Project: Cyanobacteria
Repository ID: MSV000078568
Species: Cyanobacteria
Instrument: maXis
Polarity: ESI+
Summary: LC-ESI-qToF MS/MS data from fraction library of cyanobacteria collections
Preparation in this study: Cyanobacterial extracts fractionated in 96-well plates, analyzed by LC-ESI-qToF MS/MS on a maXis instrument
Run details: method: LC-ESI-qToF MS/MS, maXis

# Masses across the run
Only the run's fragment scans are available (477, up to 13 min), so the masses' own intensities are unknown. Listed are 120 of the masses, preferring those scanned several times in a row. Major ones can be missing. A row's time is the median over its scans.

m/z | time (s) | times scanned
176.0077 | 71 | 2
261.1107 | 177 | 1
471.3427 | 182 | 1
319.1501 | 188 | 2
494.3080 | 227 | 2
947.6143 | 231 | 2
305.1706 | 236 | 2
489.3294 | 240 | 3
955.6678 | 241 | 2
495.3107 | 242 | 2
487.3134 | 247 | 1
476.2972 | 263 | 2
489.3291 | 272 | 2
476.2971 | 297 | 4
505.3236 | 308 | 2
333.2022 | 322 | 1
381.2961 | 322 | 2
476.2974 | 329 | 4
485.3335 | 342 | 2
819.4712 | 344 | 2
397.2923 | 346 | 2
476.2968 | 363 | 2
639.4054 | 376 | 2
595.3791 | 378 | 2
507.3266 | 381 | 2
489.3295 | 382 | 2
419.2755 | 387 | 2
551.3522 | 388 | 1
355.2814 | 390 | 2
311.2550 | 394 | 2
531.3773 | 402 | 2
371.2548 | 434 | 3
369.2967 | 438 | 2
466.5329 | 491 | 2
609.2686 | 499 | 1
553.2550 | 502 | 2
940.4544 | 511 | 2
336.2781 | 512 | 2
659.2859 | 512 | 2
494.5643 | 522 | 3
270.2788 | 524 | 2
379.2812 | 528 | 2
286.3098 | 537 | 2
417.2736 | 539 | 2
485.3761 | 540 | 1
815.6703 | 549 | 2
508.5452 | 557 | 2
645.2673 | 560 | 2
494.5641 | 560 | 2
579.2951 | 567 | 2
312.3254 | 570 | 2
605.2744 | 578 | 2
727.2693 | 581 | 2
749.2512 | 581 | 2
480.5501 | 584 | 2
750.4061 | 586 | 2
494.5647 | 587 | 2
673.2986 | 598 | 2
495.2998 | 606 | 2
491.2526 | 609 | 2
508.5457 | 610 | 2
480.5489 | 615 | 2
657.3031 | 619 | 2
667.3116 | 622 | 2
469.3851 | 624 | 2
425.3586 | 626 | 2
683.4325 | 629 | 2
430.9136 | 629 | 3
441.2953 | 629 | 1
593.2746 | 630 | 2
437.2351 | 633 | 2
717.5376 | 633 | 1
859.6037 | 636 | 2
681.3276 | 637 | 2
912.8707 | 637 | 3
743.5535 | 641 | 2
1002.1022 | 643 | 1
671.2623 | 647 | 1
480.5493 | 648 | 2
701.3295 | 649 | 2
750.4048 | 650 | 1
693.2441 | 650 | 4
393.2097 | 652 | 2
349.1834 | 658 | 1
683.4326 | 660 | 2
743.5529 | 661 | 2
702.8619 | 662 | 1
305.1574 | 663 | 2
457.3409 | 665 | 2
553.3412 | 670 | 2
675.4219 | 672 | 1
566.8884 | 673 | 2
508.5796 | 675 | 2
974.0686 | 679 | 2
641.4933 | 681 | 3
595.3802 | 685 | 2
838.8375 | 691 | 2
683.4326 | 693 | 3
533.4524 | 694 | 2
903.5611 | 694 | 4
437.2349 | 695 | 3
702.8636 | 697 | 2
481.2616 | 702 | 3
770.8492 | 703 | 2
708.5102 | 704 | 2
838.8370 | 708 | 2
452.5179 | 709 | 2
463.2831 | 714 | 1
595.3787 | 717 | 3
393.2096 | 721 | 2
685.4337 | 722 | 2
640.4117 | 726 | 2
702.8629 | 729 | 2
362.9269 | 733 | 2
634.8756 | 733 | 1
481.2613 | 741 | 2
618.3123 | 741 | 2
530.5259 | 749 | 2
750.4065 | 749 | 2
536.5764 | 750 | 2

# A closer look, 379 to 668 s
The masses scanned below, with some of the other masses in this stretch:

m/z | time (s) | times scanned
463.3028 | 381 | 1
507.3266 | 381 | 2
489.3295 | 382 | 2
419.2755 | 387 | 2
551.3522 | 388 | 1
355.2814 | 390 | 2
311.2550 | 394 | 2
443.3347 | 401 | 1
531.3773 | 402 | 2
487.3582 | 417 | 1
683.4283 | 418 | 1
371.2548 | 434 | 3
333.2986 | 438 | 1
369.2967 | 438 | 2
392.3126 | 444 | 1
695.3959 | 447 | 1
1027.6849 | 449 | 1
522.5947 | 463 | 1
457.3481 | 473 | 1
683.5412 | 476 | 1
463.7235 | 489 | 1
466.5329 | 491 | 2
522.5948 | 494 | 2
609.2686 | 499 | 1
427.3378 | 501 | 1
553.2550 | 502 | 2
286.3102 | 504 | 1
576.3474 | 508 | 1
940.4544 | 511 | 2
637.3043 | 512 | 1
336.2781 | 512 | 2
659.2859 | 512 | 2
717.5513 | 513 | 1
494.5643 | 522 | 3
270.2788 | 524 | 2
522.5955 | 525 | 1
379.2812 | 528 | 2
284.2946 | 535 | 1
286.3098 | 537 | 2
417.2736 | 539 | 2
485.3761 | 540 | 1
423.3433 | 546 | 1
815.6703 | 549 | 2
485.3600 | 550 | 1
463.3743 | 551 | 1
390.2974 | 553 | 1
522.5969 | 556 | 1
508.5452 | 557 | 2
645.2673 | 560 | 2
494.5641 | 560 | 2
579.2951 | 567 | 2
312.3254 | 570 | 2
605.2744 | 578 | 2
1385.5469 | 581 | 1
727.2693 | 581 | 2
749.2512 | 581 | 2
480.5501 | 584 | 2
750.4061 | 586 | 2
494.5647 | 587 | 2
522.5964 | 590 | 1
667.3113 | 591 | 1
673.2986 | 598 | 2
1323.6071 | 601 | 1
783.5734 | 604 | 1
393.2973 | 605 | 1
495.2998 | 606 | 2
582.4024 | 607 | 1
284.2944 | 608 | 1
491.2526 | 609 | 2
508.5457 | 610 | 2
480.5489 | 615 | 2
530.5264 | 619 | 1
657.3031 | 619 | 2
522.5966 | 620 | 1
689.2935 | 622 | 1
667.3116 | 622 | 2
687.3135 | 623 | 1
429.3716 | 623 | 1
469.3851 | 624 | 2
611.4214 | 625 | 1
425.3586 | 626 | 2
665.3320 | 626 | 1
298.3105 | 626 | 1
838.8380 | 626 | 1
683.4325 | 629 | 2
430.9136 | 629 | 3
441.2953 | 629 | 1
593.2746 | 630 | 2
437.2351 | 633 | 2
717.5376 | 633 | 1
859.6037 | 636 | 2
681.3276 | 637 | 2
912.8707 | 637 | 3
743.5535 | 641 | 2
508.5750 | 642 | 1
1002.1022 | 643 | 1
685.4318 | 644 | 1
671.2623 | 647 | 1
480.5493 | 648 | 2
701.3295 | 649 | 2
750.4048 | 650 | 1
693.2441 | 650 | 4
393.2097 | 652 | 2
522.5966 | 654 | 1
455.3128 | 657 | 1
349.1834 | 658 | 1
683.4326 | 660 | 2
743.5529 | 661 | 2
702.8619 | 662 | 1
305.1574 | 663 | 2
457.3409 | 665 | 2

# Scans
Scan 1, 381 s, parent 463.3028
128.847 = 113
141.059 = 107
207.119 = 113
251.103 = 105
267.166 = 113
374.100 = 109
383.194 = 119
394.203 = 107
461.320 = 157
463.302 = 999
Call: Ion formula probably C25H44NaO6+. This ion alone may not settle the call.

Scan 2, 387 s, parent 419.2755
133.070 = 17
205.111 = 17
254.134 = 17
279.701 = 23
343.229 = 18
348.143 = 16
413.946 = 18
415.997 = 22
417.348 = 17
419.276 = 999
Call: Ion formula probably C23H40NaO5+. This ion alone may not settle the call.

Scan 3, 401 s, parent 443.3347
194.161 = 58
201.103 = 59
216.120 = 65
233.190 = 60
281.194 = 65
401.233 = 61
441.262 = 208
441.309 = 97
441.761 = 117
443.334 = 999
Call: The ion is C23H48NaO6+. This ion alone may not settle the call.

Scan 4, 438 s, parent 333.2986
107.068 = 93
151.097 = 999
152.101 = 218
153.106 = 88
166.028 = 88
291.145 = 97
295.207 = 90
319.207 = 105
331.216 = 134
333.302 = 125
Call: Ion formula probably C19H41O4+.
Structure candidates for C19H40O4 [M+H]+, most likely first:
- 2-[2-(2-tridecoxyethoxy)ethoxy]ethanol, CCCCCCCCCCCCCOCCOCCOCCO (45%)
- not listed (55%)
Fragment ions:
- m/z 151.097 C6H15O4+
- m/z 333.302 C19H41O4+ precursor

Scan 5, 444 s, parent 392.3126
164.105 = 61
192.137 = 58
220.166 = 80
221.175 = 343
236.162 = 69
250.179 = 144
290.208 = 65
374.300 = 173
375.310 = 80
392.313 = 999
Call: Ion formula probably C24H42NO3+. A better scan would help confirm this.
Fragment ions:
- m/z 192.137 C12H18NO+
- m/z 236.162 C14H22NO2+
- m/z 250.179 C15H24NO2+
- m/z 290.208 C18H28NO2+
- m/z 392.313 C24H42NO3+ precursor

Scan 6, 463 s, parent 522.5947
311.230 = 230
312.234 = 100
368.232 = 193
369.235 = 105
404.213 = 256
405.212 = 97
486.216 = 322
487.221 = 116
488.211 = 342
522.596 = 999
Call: Ion formula probably C36H76N+. A better scan would help confirm this. Much of the strong signal is not assigned to this ion.

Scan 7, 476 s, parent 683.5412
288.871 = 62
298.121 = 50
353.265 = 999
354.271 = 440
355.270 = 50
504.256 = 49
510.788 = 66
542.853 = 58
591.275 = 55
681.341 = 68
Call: Ion formula probably C38H76NaO8+. A better scan would help confirm this.

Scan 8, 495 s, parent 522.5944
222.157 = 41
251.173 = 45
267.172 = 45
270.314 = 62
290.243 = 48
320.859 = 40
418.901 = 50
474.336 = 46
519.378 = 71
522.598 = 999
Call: Ion formula probably C36H76N+. A better scan would help confirm this.

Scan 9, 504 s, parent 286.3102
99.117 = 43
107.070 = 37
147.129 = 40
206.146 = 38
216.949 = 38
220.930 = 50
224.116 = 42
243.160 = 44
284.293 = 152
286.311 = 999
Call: Ion formula probably C18H40NO+.

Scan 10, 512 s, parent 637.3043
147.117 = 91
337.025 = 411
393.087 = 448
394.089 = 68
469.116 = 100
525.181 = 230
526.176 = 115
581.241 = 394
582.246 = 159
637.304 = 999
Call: Ion formula probably C33H51O8P2+.
Structure candidates for C33H50O8P2 [M+H]+, most likely first:
- CC(C)(C)c1ccc(OP2(=O)OCC3(CO2)COP(=O)(Oc2ccc(C(C)(C)C)cc2C(C)(C)C)OC3)c(C(C)(C)C)c1 (47%)
- not listed (53%)
Fragment ions:
- m/z 147.117 C11H15+
- m/z 393.087 C15H23O8P2+
- m/z 469.116 C21H27O8P2+
- m/z 525.181 C25H35O8P2+
- m/z 581.241 C29H43O8P2+ (loss of C4H8)
- m/z 637.304 C33H51O8P2+ precursor

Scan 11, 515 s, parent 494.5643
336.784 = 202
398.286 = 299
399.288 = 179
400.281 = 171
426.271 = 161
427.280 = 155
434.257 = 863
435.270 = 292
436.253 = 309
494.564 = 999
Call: Ion formula probably C34H72N+. May be an in-source fragment. Much of the strong signal is not assigned to this ion.

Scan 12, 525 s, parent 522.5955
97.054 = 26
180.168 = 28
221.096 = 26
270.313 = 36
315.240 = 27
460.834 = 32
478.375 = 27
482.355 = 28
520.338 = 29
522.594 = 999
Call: Ion formula probably C36H76N+. A better scan would help confirm this.

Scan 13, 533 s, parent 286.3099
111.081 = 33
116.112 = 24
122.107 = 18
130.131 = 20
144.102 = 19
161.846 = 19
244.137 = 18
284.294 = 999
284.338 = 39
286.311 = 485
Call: Ion formula probably C18H40NO+. A better scan would help confirm this.

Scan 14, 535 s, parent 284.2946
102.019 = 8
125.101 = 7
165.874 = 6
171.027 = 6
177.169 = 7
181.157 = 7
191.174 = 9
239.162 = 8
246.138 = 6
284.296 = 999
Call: Ion formula probably C18H38NO+. A better scan would help confirm this.

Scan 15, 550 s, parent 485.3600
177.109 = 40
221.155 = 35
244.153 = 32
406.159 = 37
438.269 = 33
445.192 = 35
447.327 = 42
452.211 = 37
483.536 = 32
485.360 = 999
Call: Ion formula probably C29H50NaO4+. This ion alone may not settle the call.

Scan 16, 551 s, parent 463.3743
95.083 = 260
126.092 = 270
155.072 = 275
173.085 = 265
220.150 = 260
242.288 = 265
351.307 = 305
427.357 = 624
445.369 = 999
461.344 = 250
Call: Ion formula probably C29H51O4+. A better scan would help confirm this. Much of the strong signal is not assigned to this ion.

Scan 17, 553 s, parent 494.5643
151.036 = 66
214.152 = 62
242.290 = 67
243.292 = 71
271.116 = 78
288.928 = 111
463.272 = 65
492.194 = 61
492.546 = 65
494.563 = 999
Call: Ion formula probably C34H72N+. A better scan would help confirm this.

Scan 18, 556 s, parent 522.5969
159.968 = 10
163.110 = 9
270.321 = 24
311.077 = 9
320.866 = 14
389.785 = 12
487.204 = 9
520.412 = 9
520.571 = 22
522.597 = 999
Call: Ion formula probably C36H76N+. A better scan would help confirm this.

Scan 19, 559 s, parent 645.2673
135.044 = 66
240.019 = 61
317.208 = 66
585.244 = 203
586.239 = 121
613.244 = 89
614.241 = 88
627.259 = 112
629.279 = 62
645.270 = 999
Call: Ion formula probably C36H38N4NaO6+. This ion alone may not settle the call.
Fragment ions:
- m/z 135.044 C8H7O2+
- m/z 585.244 C34H34N4NaO4+ (loss of C2H4O2)
- m/z 586.239 C36H32N3O5+
- m/z 613.244 C35H34N4NaO5+ (loss of CH4O)
- m/z 627.259 C36H36N4NaO5+ (loss of H2O)
- m/z 645.270 C36H38N4NaO6+ precursor

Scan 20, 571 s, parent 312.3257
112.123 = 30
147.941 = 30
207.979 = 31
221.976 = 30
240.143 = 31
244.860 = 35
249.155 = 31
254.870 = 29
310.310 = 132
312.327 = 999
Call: Ion formula probably C20H42NO+. A better scan would help confirm this.

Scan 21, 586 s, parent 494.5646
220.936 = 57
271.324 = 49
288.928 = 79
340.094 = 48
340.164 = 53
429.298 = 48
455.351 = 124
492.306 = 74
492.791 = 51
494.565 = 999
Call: Ion formula probably C34H72N+. A better scan would help confirm this.

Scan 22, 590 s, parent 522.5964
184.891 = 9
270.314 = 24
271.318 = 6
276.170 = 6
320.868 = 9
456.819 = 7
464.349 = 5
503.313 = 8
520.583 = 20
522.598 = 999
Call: Ion formula probably C36H76N+.

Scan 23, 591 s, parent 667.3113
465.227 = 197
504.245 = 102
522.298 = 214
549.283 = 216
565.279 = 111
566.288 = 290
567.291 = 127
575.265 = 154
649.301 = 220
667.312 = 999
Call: C38H43N4O7+; most likely C38H42N4O7 as [M+H]+. No structure assigned.
Structure candidates for C38H42N4O7 [M+H]+, most likely first:
- C=Cc1c(C)c2cc3nc(c4c5nc(cc6[nH]c(cc1[nH]2)c(C)c6CC)C(C)=C5C(=O)OC4(O)C(=O)OCC)C(CCC(=O)OCC)C3C (44%)
- COC(=O)CCC1=C(C)C2=NC1=CC1=NC(=Cc3[nH]c(c(=C(C)O)c3C)=CC3=NC(=C2)C(CCC(=O)OC)=C3C)C(C)=C1CCC(=O)OC (6%)
- CCOC(=O)CC(O)=c1c(C)c2[nH]c1=CC1=NC(=CC3=NC(=CC4=NC(=C2)C(C)=C4CCC(=O)OC)C(CCC(=O)OC)=C3C)C(C)=C1C (4%)
- not listed (46%)
Fragment ions:
- m/z 565.279 C34H37N4O4+
- m/z 575.265 C35H35N4O4+ (loss of C3H8O3)
- m/z 649.301 C38H41N4O6+ (loss of H2O)
- m/z 667.312 C38H43N4O7+ precursor

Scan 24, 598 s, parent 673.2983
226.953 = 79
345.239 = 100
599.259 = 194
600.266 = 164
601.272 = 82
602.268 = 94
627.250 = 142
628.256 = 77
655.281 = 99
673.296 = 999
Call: C38H42N4NaO6+; most likely C38H42N4O6 as [M+Na]+. No structure assigned. A better scan would help confirm this.
Fragment ions:
- m/z 600.266 C37H39NNaO5+ (loss of CH3N3O)
- m/z 627.250 C37H36N2NaO6+ (loss of CH6N2)
- m/z 673.296 C38H42N4NaO6+ precursor

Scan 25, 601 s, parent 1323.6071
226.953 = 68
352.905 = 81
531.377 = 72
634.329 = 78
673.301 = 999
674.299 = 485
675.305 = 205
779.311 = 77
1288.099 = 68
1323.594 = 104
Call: Elutes with scan 24, and together they fit one molecule, C38H42N4O6, as [M+Na]+ there and [2M+Na]+ here. That would make the ion C76H84N8NaO12+.

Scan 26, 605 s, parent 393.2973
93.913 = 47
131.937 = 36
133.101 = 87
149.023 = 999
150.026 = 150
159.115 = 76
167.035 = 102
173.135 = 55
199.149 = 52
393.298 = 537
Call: C22H42NaO4+; most likely C22H42O4 as [M+Na]+. No structure assigned.

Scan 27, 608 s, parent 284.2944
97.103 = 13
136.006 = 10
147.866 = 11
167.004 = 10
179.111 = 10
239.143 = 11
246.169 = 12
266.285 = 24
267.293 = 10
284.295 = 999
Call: Ion formula probably C18H38NO+.

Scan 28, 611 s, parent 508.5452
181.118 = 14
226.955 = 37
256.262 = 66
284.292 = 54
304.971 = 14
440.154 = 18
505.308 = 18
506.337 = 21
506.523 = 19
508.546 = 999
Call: Ion formula probably C34H70NO+.

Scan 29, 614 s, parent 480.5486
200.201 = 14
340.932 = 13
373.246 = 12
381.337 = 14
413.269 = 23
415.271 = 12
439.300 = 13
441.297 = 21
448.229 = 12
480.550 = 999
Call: Ion formula probably C33H70N+. A better scan would help confirm this.

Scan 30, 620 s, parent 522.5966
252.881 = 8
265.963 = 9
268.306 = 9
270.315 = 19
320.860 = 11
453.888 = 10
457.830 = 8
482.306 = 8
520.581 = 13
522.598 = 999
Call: Ion formula probably C36H76N+.

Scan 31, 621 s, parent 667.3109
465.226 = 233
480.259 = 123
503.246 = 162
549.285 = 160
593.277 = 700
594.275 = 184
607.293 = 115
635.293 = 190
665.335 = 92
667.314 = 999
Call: C38H43N4O7+; most likely C38H42N4O7 as [M+H]+. No structure assigned. Likely class: Tetrapyrroles and derivatives.
Structure candidates for C38H42N4O7 [M+H]+, most likely first:
- COC(=O)CCC1=C(C)c2cc3[nH]c(cc4nc(cc5[nH]c(cc1n2)c(C)c5CCC(=O)OC)C(CCC(=O)OC)=C4C)c(C)c3C(C)=O (22%)
- C=Cc1c2[nH]c(c1C)C=C1N=C(C(=C(O)C(=O)OC)C3=NC(=CC4=NC(=C2)C(C)=C4CC)C(C)=C3C(=O)OC)C(CCC(=O)OCC)C1C (5%)
- CCC1=C(C)C2=NC1=CC1=C(C)C3=C(O)C(C)(C(=O)OC)C(=C4NC(=CC5=NC(=C2)C(CC(=O)OC)=C5C)C(C)C4CCC(=O)OC)C3=N1 (4%)
- not listed (69%)
Fragment ions:
- m/z 593.277 C35H37N4O5+ (loss of C3H6O2)
- m/z 607.293 C36H39N4O5+ (loss of C2H4O2)
- m/z 635.293 C37H39N4O6+ (loss of CH4O)
- m/z 667.314 C38H43N4O7+ precursor

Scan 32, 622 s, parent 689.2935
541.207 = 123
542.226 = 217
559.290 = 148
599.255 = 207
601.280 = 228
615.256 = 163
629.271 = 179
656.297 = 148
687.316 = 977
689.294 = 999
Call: Elutes with scan 31, and together they fit one molecule, C38H42N4O7, as [M+H]+ there and [M+Na]+ here. The ion is then C38H42N4NaO7+.
Fragment ions:
- m/z 629.271 C36H38N4NaO5+ (loss of C2H4O2)
- m/z 689.294 C38H42N4NaO7+ precursor

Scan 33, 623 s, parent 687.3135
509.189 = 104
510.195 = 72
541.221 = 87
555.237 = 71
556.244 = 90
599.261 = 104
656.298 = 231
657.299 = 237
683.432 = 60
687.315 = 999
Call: Ion formula probably C39H44N4NaO6+. This ion alone may not settle the call.
Fragment ions:
- m/z 657.299 C38H42N4NaO5+ (loss of CH2O)
- m/z 687.315 C39H44N4NaO6+ precursor

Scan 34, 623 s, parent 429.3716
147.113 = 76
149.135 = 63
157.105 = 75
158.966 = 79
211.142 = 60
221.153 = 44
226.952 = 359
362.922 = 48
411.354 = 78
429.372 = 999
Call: Ion formula probably C29H49O2+. A better scan would help confirm this.

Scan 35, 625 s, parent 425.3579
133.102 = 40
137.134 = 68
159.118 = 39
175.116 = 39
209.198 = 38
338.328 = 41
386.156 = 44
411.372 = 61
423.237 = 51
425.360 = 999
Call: Ion formula probably C24H50NaO4+. This ion alone may not settle the call.

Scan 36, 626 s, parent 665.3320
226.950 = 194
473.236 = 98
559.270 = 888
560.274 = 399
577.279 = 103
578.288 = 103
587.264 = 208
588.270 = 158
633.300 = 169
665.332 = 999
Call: C39H45N4O6+; most likely C39H44N4O6 as [M+H]+. No structure assigned. A better scan would help confirm this.
Fragment ions:
- m/z 559.270 C35H35N4O3+
- m/z 577.279 C35H37N4O4+ (loss of C4H8O2)
- m/z 578.288 C37H40NO5+ (loss of C2H5N3O)
- m/z 587.264 C36H35N4O4+
- m/z 588.270 C38H38NO5+ (loss of CH7N3O)
- m/z 665.332 C39H45N4O6+ precursor

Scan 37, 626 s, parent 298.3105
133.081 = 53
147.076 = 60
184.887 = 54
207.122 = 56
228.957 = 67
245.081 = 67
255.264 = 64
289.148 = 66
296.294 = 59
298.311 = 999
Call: Ion formula probably C19H40NO+.

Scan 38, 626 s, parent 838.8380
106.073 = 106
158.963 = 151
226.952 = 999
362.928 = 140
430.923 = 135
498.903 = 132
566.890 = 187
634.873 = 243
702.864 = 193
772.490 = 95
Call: Likely salt cluster ion. A better scan would help confirm this.

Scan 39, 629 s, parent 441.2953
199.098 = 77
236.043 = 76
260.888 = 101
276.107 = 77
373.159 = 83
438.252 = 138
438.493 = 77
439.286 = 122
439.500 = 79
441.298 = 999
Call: Ion formula probably C26H42NaO4+. A better scan would help confirm this.

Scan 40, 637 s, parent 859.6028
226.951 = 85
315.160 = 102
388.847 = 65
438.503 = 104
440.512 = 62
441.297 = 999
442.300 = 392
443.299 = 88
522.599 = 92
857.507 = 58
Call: The ion is C52H84NaO8+. A better scan would help confirm this.
Fragment ions:
- m/z 315.160 C19H23O4+

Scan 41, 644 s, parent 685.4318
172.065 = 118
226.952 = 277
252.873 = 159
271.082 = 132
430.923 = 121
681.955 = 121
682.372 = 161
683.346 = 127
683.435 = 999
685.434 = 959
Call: Ion formula probably C42H63NaO4P+. This ion alone may not settle the call. Much of the strong signal is not assigned to this ion.

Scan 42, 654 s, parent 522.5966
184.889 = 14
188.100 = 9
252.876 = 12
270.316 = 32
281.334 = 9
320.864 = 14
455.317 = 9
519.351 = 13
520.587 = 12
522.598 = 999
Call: Ion formula probably C36H76N+.

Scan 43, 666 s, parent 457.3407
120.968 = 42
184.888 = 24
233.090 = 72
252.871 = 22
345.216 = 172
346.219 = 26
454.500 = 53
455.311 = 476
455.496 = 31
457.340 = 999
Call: The ion is C24H51NaO4P+.

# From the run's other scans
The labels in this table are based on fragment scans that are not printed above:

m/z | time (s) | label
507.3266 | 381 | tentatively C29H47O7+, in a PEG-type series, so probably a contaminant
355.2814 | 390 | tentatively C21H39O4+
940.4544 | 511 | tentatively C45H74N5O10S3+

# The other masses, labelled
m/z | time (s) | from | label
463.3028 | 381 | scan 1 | tentatively C25H44NaO6+, in a PEG-type series, so probably a contaminant
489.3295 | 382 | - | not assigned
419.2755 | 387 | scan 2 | tentatively C23H40NaO5+, in a PEG-type series, so probably a contaminant
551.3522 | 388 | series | probably a PEG-type polymer or detergent, in a series 44.026 Da apart in neutral mass
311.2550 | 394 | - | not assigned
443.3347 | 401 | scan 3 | probably C23H48NaO6+
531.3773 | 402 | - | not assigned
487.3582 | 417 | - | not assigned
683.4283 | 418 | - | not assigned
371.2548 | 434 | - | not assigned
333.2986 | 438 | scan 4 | tentatively C19H41O4+
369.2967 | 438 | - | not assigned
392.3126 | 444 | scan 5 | tentatively C24H42NO3+
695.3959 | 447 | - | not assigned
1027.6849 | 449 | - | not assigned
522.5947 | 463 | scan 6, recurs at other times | tentatively C36H76N+ (the spectrum may be mixed) (perhaps background, or a peak's tail)
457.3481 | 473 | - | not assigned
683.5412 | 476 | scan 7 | tentatively C38H76NaO8+
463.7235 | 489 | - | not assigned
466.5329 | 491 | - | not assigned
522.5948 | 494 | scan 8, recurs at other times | tentatively C36H76N+ (perhaps background, or a peak's tail)
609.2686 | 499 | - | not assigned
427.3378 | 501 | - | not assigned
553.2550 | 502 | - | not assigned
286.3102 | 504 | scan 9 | tentatively C18H40NO+
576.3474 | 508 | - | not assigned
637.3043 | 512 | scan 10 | tentatively C33H51O8P2+
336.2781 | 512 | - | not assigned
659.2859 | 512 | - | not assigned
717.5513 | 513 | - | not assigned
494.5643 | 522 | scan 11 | tentatively C34H72N+ (the spectrum may be mixed)
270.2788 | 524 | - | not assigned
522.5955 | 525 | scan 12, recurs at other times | tentatively C36H76N+ (perhaps background, or a peak's tail)
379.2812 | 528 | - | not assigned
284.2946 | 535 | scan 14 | tentatively C18H38NO+
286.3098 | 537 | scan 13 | tentatively C18H40NO+
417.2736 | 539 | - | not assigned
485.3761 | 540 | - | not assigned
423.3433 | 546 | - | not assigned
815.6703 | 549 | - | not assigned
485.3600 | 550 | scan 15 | tentatively C29H50NaO4+
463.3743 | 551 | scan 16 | tentatively C29H51O4+ (the spectrum may be mixed)
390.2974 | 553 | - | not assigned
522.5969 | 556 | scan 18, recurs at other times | tentatively C36H76N+ (perhaps background, or a peak's tail)
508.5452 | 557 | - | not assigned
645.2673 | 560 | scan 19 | tentatively C36H38N4NaO6+
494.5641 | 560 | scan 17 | tentatively C34H72N+
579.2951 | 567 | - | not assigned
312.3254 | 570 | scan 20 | tentatively C20H42NO+
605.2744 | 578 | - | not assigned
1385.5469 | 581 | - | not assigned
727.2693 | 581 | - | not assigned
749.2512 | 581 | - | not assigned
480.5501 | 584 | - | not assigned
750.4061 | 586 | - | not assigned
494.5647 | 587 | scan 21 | tentatively C34H72N+
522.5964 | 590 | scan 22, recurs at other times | tentatively C36H76N+ (perhaps background, or a peak's tail)
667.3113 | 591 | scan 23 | probably C38H42N4O7 [M+H]+
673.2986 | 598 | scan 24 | probably C38H42N4O6 [M+Na]+
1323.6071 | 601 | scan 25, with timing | probably [2M+Na]+ of the molecule that gives 673.2986 (C38H42N4O6)
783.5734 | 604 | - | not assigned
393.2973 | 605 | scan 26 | probably C22H42O4 [M+Na]+
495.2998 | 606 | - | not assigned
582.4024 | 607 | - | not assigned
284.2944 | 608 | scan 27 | tentatively C18H38NO+
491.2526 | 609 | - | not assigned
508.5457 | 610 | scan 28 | tentatively C34H70NO+
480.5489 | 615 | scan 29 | tentatively C33H70N+
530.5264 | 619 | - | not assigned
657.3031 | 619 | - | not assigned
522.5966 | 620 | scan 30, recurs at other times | tentatively C36H76N+ (perhaps background, or a peak's tail)
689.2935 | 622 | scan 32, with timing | probably [M+Na]+ of the molecule that gives 667.3116 (C38H42N4O7)
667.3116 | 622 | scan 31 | probably C38H42N4O7 [M+H]+
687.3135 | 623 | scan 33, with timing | probably [M+Na]+ of the molecule that gives 665.3320 (C39H44N4O6)
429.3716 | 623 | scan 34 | tentatively C29H49O2+
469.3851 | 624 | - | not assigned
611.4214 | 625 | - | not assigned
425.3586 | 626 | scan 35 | tentatively C24H50NaO4+
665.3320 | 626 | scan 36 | probably C39H44N4O6 [M+H]+
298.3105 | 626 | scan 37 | tentatively C19H40NO+
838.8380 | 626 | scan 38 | probably a salt cluster ion
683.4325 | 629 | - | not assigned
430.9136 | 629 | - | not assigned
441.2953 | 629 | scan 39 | tentatively C26H42NaO4+
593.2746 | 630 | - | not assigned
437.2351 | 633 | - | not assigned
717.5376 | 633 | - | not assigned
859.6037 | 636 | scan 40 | probably C52H84NaO8+
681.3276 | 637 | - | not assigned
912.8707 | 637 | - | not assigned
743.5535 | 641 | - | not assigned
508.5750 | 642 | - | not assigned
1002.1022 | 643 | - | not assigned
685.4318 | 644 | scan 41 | tentatively C42H63NaO4P+ (the spectrum may be mixed)
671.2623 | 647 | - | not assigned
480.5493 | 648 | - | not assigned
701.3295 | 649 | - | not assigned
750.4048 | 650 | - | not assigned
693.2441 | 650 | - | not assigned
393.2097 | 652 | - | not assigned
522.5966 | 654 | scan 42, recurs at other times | tentatively C36H76N+ (perhaps background, or a peak's tail)
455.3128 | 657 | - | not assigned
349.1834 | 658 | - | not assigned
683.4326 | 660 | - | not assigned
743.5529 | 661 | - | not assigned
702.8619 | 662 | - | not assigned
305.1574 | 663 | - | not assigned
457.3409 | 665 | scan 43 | probably C24H51NaO4P+

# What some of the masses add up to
- At 598 s, 2 masses probably come from one molecule, C38H42N4O6: 673.2986 [M+Na]+ and 1323.6071 [2M+Na]+.
- At 622 s, 2 masses probably come from one molecule, C38H42N4O7: 667.3116 [M+H]+ and 689.2935 [M+Na]+.
- At 626 s, 2 masses probably come from one molecule, C39H44N4O6: 665.3320 [M+H]+ and 687.3135 [M+Na]+.